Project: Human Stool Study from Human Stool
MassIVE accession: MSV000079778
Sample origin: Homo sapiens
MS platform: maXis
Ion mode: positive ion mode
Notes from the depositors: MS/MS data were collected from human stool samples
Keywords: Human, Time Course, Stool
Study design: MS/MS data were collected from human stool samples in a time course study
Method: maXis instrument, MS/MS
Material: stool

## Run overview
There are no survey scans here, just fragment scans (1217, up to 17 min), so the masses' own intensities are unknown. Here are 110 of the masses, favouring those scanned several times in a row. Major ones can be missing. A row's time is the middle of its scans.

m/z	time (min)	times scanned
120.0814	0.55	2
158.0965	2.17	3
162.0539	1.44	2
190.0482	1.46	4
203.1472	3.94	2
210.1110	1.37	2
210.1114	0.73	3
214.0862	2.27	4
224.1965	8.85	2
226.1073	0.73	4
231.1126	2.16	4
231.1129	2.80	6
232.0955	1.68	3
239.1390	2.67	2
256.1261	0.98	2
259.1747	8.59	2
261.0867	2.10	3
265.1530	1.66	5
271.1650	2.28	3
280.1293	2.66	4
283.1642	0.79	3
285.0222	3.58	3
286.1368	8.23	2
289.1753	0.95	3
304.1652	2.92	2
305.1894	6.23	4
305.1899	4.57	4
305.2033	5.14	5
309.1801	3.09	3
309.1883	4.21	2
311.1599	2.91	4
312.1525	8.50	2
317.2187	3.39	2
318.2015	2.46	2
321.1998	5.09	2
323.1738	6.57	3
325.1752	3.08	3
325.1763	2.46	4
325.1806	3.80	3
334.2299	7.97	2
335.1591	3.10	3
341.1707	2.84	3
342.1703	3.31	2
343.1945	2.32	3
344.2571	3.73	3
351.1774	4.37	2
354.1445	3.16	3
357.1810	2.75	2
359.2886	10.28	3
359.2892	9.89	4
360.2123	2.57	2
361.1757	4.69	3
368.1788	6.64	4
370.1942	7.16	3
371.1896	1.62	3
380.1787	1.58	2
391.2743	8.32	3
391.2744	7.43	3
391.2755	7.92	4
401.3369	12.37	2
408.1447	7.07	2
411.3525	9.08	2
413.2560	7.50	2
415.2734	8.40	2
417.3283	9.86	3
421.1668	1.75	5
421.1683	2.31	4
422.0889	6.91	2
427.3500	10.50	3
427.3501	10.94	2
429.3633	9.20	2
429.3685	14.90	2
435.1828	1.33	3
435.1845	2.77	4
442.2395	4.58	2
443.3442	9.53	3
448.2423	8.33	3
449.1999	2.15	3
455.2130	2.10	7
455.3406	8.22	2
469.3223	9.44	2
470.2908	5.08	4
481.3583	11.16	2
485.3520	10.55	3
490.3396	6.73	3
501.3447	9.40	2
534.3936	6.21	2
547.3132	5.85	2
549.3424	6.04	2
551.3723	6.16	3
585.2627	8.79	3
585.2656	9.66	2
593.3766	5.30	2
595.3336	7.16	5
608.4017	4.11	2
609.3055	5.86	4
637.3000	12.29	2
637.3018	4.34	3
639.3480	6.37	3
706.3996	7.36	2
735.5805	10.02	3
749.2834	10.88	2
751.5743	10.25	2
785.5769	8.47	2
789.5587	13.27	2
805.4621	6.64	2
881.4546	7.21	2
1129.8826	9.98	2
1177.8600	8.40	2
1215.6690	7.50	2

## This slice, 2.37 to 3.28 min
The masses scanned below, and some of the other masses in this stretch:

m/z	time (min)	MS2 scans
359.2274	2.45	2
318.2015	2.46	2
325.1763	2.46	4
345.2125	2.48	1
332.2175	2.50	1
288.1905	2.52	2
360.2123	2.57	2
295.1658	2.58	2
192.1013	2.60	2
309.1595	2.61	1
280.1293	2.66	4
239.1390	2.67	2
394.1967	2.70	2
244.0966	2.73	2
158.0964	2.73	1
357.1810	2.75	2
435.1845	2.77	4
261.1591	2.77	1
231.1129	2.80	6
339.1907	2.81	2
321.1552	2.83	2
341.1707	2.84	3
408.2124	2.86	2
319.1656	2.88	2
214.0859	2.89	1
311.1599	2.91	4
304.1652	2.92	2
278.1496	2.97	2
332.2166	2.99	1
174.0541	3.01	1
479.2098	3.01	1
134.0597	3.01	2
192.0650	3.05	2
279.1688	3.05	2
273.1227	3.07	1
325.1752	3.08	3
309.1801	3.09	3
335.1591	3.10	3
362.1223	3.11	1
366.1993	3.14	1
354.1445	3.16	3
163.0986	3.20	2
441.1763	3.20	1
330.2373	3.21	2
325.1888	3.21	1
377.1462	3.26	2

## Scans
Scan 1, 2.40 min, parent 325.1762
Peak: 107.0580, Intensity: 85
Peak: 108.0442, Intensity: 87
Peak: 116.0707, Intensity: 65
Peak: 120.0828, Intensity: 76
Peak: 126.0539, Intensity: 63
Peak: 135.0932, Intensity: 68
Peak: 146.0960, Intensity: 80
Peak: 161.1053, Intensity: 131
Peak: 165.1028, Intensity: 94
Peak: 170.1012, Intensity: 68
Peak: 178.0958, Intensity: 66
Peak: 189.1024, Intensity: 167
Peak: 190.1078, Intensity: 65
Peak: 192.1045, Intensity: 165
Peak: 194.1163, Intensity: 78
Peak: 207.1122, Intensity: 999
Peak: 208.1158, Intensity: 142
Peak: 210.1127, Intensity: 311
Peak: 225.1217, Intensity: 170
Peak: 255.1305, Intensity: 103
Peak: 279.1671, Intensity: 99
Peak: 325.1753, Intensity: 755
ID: Tentative composition C16H25N2O5+. A better scan would help confirm this.

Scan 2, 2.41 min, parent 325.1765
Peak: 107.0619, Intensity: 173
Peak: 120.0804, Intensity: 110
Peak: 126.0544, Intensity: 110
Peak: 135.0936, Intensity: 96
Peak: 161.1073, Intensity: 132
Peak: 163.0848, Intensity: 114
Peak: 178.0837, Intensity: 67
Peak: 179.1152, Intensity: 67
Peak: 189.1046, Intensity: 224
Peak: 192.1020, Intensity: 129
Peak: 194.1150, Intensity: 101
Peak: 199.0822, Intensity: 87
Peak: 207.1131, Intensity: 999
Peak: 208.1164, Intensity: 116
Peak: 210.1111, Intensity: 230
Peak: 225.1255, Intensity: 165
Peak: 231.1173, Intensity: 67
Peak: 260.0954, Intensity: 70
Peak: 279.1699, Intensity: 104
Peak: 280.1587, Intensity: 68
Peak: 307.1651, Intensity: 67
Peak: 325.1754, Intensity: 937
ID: Tentative composition C16H25N2O5+. A better scan would help confirm this.

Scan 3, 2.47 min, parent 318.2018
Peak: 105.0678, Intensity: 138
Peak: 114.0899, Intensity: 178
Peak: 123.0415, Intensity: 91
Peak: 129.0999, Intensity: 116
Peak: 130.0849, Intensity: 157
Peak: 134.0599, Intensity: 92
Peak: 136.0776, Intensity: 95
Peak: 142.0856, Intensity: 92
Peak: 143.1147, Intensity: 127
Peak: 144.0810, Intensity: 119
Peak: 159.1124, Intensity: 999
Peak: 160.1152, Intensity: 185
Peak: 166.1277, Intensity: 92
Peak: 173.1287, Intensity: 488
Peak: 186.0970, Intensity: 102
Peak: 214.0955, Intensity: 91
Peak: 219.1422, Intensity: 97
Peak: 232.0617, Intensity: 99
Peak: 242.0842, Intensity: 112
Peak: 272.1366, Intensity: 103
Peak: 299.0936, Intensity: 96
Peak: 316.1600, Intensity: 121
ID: Tentative composition C14H28N3O5+.

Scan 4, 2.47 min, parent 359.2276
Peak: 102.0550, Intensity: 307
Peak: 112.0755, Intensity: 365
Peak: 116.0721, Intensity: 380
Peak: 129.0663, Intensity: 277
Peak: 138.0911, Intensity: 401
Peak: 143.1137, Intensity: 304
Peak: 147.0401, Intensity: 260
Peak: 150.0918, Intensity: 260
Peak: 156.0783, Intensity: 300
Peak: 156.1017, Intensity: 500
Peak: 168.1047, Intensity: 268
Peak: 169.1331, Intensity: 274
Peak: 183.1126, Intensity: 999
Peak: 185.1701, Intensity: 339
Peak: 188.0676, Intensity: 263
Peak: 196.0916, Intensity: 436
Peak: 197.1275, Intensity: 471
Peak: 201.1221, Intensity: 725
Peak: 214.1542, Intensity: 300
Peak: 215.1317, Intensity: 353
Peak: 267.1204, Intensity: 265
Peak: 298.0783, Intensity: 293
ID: Tentative composition C16H31N4O5+. This ion alone may not settle the call.

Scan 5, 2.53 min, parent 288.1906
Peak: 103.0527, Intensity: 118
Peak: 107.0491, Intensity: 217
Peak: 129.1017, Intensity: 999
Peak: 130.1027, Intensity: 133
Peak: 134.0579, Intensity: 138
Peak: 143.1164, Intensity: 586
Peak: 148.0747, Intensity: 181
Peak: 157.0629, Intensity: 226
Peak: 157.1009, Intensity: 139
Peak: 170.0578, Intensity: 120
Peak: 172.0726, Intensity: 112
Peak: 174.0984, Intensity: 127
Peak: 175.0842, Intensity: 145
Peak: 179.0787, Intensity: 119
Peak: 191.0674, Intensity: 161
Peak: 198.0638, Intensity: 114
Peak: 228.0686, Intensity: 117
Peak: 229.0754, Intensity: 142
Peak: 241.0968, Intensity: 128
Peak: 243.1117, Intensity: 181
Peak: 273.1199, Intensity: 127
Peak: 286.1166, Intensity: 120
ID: C13H26N3O4+; most likely C13H25N3O4 as [M+H]+. No structure assigned. A better scan would help confirm this.

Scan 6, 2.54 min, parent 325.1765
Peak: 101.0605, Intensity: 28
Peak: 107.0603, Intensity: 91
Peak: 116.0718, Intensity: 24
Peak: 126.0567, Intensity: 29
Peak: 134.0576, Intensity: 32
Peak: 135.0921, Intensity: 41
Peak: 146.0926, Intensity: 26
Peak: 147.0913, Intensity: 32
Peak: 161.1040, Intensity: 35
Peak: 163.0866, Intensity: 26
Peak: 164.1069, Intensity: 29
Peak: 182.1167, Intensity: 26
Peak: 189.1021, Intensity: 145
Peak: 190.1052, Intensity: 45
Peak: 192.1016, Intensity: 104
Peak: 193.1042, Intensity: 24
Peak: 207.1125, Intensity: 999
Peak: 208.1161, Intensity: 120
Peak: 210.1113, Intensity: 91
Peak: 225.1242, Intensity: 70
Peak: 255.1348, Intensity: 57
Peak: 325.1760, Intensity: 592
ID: Tentative composition C16H25N2O5+.

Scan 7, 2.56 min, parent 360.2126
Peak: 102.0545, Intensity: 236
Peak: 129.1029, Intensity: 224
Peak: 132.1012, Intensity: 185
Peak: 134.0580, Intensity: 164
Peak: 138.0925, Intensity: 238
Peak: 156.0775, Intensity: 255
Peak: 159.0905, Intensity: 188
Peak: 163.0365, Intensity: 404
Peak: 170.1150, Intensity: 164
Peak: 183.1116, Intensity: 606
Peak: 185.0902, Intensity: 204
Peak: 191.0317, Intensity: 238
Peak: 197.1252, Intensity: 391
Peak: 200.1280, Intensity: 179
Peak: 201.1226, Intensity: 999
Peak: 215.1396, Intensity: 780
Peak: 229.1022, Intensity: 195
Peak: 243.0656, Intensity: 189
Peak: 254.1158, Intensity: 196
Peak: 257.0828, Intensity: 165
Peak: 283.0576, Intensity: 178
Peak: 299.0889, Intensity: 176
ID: Tentative composition C16H30N3O6+.

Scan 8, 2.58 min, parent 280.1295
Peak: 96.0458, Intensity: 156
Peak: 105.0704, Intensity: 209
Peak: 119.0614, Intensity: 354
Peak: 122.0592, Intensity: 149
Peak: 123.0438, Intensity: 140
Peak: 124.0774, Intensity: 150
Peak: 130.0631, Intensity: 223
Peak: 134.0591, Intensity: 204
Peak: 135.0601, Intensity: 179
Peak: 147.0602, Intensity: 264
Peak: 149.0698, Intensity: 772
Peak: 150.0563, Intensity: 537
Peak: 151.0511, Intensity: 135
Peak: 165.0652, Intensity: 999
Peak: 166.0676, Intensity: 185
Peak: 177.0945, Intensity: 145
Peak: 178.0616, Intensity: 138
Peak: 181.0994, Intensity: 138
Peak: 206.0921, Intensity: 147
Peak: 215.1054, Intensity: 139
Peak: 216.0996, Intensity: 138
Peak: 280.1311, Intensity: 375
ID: Tentative composition C13H18N3O4+. A better scan would help confirm this.
Chance of each structure for C13H17N3O4 [M+H]+:
Cc1ncc(CO)c(C=NN2CCCC2C(=O)O)c1O (in silico) (10%)
not listed (90%)

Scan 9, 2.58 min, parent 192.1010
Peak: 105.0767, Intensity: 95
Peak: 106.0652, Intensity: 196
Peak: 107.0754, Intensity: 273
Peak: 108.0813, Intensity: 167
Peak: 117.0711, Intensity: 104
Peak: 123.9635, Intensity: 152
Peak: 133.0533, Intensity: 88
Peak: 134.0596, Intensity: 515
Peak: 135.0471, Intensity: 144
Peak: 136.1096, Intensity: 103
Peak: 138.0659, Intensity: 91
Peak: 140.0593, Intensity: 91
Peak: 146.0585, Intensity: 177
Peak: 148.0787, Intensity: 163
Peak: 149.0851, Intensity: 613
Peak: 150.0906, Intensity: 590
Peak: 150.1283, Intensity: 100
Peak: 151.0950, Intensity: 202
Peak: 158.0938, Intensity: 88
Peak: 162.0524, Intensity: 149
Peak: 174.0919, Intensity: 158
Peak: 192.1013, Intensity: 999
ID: Composition C11H14NO2+; not identified further.

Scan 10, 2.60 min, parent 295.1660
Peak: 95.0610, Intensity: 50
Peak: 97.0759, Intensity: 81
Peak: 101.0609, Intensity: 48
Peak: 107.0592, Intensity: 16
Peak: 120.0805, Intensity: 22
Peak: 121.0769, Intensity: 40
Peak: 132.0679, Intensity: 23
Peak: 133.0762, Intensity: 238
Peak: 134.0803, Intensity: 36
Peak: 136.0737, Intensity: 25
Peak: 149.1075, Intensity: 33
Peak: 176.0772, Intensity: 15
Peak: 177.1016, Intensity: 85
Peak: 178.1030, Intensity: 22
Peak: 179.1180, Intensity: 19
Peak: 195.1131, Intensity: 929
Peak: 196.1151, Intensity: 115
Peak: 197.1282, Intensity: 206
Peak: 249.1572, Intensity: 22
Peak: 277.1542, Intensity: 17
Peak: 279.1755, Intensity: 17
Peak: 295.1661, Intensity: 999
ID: Tentative composition C15H23N2O4+.

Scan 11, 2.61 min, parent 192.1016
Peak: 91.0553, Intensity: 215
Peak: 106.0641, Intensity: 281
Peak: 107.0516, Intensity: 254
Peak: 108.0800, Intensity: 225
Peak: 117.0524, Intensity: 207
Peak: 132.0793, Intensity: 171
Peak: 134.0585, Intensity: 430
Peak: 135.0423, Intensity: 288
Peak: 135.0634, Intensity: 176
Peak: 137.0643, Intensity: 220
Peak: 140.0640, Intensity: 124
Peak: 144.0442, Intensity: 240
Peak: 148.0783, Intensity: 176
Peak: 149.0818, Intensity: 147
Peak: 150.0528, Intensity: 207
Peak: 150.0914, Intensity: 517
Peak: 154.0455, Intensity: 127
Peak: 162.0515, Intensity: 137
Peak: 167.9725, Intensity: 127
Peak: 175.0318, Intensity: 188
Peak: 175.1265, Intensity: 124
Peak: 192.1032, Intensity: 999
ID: Tentative composition C11H14NO2+.

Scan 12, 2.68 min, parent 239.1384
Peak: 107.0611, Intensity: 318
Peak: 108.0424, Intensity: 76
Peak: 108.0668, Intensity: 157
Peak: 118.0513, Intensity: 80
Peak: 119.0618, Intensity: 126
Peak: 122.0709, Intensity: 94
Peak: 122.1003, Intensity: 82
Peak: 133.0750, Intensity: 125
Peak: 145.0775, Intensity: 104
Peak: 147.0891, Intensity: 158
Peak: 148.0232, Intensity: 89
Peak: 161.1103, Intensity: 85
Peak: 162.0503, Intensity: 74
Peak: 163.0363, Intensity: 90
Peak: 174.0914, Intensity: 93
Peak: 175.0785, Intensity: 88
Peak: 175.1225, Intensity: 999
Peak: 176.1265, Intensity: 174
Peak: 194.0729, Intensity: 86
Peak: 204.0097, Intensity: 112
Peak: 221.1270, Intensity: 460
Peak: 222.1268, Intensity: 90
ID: Tentative composition C12H19N2O3+.

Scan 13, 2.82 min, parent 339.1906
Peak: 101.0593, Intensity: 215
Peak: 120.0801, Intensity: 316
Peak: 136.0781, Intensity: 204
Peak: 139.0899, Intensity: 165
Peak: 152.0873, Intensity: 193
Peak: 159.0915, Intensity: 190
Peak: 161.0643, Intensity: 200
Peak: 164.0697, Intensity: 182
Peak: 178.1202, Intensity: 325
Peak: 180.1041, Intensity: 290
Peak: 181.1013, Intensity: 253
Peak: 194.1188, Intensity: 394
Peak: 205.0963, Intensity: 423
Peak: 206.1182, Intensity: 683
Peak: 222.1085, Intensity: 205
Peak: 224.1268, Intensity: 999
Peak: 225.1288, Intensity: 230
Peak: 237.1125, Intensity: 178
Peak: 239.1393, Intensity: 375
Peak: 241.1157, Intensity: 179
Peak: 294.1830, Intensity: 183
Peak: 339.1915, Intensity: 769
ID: Formula candidates: C17H27N2O5+, score 0.31.

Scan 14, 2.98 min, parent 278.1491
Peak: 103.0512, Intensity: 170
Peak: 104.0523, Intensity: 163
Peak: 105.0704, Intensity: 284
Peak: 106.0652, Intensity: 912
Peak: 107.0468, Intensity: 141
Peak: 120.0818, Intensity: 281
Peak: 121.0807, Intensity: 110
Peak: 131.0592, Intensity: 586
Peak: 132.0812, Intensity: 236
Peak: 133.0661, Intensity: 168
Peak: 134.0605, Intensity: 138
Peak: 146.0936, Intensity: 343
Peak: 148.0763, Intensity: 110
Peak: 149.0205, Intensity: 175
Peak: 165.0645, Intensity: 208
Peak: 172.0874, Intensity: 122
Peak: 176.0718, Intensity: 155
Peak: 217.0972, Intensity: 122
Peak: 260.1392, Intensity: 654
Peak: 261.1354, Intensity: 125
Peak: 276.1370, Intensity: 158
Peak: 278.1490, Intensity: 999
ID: Ion C14H20N3O3+; neutral C14H19N3O3, RDBE 7; structure open.

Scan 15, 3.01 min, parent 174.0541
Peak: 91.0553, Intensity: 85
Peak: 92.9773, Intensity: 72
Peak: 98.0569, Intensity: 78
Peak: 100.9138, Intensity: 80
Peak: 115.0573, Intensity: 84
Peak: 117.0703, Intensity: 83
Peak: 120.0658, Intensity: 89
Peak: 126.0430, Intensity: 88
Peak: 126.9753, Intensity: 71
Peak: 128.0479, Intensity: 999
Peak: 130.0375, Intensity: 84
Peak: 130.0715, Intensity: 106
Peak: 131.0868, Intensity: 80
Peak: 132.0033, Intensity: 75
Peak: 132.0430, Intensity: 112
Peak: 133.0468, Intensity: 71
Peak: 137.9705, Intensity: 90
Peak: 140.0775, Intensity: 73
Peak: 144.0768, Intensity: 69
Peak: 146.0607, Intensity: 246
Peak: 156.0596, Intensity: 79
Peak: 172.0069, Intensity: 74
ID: C10H8NO2+; most likely C10H7NO2 as [M+H]+. No structure assigned.
Chance of each structure for C10H7NO2 [M+H]+:
2-quinolinecarboxylic acid, O=C(O)c1ccc2ccccc2n1 (35%)
1-Nitroso-2-naphthol, O=Nc1c(O)ccc2ccccc12 (8%)
not listed (57%)

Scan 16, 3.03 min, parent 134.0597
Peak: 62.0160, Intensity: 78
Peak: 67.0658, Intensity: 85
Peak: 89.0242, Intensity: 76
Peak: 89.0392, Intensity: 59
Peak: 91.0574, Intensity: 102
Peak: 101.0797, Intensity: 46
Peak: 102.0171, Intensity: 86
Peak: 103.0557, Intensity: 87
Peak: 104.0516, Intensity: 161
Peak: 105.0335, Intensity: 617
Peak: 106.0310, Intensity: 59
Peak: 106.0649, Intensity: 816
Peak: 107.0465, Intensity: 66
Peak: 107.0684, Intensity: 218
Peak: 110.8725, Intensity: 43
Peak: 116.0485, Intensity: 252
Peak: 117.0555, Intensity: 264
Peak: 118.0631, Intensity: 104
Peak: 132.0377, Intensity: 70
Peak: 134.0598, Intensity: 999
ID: C8H8NO+; most likely C8H7NO as [M+H]+. No structure assigned. Likely class: Indoles and derivatives.
Chance of each structure for C8H7NO [M+H]+:
2-Oxindole, O=C1Cc2ccccc2N1 (18%)
3-hydroxyindole, Oc1c[nH]c2ccccc12 (4%)
not listed (78%)

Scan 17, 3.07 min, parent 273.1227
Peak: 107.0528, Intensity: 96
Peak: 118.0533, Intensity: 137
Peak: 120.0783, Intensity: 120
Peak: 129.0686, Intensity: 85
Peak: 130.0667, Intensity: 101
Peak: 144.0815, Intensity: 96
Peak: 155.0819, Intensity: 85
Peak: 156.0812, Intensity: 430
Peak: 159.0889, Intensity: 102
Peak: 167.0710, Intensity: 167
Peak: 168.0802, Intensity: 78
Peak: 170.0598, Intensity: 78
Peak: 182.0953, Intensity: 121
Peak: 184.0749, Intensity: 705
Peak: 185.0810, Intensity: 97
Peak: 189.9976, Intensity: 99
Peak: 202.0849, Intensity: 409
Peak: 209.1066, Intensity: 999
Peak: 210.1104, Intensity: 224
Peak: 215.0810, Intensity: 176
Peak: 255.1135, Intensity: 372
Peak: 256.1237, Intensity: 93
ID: Ion C15H17N2O3+; neutral C15H16N2O3, RDBE 9; structure open.

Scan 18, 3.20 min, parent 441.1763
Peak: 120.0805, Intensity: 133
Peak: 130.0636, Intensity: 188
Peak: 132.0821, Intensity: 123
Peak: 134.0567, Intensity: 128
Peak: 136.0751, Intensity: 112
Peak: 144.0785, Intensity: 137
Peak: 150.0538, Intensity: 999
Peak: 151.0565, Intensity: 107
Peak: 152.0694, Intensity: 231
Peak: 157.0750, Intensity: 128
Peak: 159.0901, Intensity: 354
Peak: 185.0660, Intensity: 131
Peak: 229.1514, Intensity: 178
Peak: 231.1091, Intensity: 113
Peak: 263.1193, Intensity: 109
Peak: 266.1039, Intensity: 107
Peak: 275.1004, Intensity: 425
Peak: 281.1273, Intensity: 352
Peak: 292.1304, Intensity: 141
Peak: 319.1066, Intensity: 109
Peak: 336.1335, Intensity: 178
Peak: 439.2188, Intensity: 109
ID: Formula candidates: C22H25N4O6+, score 0.16.

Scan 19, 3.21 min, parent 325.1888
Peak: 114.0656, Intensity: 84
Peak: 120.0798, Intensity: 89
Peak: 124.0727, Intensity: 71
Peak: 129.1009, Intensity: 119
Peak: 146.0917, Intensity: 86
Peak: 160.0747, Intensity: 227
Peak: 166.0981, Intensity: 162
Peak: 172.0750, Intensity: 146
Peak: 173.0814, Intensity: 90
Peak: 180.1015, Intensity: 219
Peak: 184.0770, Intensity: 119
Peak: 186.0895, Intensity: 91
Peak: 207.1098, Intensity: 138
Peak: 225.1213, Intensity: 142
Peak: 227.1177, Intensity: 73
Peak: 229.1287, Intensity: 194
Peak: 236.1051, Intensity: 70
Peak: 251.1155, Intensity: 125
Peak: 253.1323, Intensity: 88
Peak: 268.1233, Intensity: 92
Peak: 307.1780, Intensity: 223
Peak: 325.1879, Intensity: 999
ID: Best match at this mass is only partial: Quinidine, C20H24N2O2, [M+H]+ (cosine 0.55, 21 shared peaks). Formula candidates: C15H25N4O4+, score 0.16. Precursor loses H2O to 307.1780.

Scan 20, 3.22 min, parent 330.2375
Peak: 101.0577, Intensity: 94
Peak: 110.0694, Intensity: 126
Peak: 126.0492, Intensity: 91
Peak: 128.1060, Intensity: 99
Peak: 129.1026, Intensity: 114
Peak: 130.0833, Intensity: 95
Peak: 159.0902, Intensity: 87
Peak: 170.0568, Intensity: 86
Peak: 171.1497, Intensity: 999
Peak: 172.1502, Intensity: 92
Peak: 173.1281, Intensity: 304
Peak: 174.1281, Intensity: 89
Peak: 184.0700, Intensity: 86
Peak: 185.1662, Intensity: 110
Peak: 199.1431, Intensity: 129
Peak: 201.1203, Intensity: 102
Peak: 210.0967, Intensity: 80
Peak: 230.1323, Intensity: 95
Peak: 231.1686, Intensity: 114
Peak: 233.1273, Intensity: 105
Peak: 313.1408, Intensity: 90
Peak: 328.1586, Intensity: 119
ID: Tentative composition C16H32N3O4+.
Chance of each structure for C16H31N3O4 [M+H]+:
Val-Val-Ile, CCC(C)C(NC(=O)C(NC(=O)C(N)C(C)C)C(C)C)C(=O)O (21%)
not listed (79%)

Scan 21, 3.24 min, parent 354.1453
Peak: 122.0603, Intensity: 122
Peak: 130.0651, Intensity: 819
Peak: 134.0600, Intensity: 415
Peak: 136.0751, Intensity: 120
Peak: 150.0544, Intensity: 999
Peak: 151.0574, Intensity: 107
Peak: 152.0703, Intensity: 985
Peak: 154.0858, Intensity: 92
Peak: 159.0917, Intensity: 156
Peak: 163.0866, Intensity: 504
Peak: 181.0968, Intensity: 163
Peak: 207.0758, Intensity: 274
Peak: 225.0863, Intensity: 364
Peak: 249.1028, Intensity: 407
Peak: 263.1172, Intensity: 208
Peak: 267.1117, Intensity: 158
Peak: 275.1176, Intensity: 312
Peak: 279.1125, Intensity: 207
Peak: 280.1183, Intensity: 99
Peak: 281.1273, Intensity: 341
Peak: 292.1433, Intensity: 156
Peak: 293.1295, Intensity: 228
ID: C19H20N3O4+; most likely C19H19N3O4 as [M+H]+. No structure assigned.
Chance of each structure for C19H19N3O4 [M+H]+:
Cc1ncc(CO)c(C2NC(C(=O)O)Cc3c2[nH]c2ccccc32)c1O (46%)
Cc1ncc(CO)c(C=NC(Cc2c[nH]c3ccccc23)C(=O)O)c1O (9%)
O=C(O)C1=CC(=CC=NC(Cc2c[nH]c3ccccc23)C(=O)O)CCN1 (3%)
not listed (42%)

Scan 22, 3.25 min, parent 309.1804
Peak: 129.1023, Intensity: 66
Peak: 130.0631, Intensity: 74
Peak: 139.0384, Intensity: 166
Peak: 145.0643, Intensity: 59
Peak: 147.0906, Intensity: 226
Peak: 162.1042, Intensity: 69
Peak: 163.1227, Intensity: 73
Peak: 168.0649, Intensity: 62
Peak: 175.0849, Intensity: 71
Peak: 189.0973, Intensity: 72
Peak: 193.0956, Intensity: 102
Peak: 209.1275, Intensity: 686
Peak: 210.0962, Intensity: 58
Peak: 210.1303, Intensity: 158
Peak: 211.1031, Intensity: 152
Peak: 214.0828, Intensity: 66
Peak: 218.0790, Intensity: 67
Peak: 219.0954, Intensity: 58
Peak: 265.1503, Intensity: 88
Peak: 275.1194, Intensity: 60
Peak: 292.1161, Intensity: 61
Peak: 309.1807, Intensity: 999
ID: Formula candidates: C16H25N2O4+, score 0.14. Precursor loses C6H10O4 to 163.1227.

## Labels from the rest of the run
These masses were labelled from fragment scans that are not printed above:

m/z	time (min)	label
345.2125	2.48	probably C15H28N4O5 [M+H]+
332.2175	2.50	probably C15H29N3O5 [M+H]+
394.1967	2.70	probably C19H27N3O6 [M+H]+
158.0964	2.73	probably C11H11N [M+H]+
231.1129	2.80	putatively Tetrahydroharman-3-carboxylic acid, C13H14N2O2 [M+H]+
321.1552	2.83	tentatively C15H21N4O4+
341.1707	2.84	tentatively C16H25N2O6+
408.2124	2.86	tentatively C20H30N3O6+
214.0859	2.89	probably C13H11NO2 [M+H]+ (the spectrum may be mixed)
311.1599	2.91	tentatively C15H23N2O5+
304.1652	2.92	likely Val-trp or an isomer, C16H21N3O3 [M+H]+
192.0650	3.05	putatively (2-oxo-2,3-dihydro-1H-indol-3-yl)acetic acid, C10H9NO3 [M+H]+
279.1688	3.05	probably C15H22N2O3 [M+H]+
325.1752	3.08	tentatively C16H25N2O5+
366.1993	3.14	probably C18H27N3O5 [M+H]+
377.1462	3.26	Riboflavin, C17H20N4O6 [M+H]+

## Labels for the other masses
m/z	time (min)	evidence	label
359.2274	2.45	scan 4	tentatively C16H31N4O5+
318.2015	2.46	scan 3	tentatively C14H28N3O5+
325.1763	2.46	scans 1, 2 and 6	tentatively C16H25N2O5+
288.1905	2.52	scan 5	probably C13H25N3O4 [M+H]+
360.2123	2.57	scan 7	tentatively C16H30N3O6+
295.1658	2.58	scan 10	tentatively C15H23N2O4+
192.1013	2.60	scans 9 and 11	C11H14NO2+
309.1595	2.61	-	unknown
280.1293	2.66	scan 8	tentatively C13H18N3O4+
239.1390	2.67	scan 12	tentatively C12H19N2O3+
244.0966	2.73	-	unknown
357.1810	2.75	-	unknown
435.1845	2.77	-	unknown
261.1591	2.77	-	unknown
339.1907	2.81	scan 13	unknown
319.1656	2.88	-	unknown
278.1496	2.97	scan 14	C14H20N3O3+
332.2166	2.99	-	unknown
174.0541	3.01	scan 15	probably C10H7NO2 [M+H]+
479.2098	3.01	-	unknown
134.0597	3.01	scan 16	probably C8H7NO [M+H]+
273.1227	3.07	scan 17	C15H17N2O3+
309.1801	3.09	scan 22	unknown
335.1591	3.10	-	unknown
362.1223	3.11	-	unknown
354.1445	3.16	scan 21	probably C19H19N3O4 [M+H]+
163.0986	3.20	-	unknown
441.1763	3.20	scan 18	unknown
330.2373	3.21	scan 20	tentatively C16H32N3O4+
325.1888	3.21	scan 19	unknown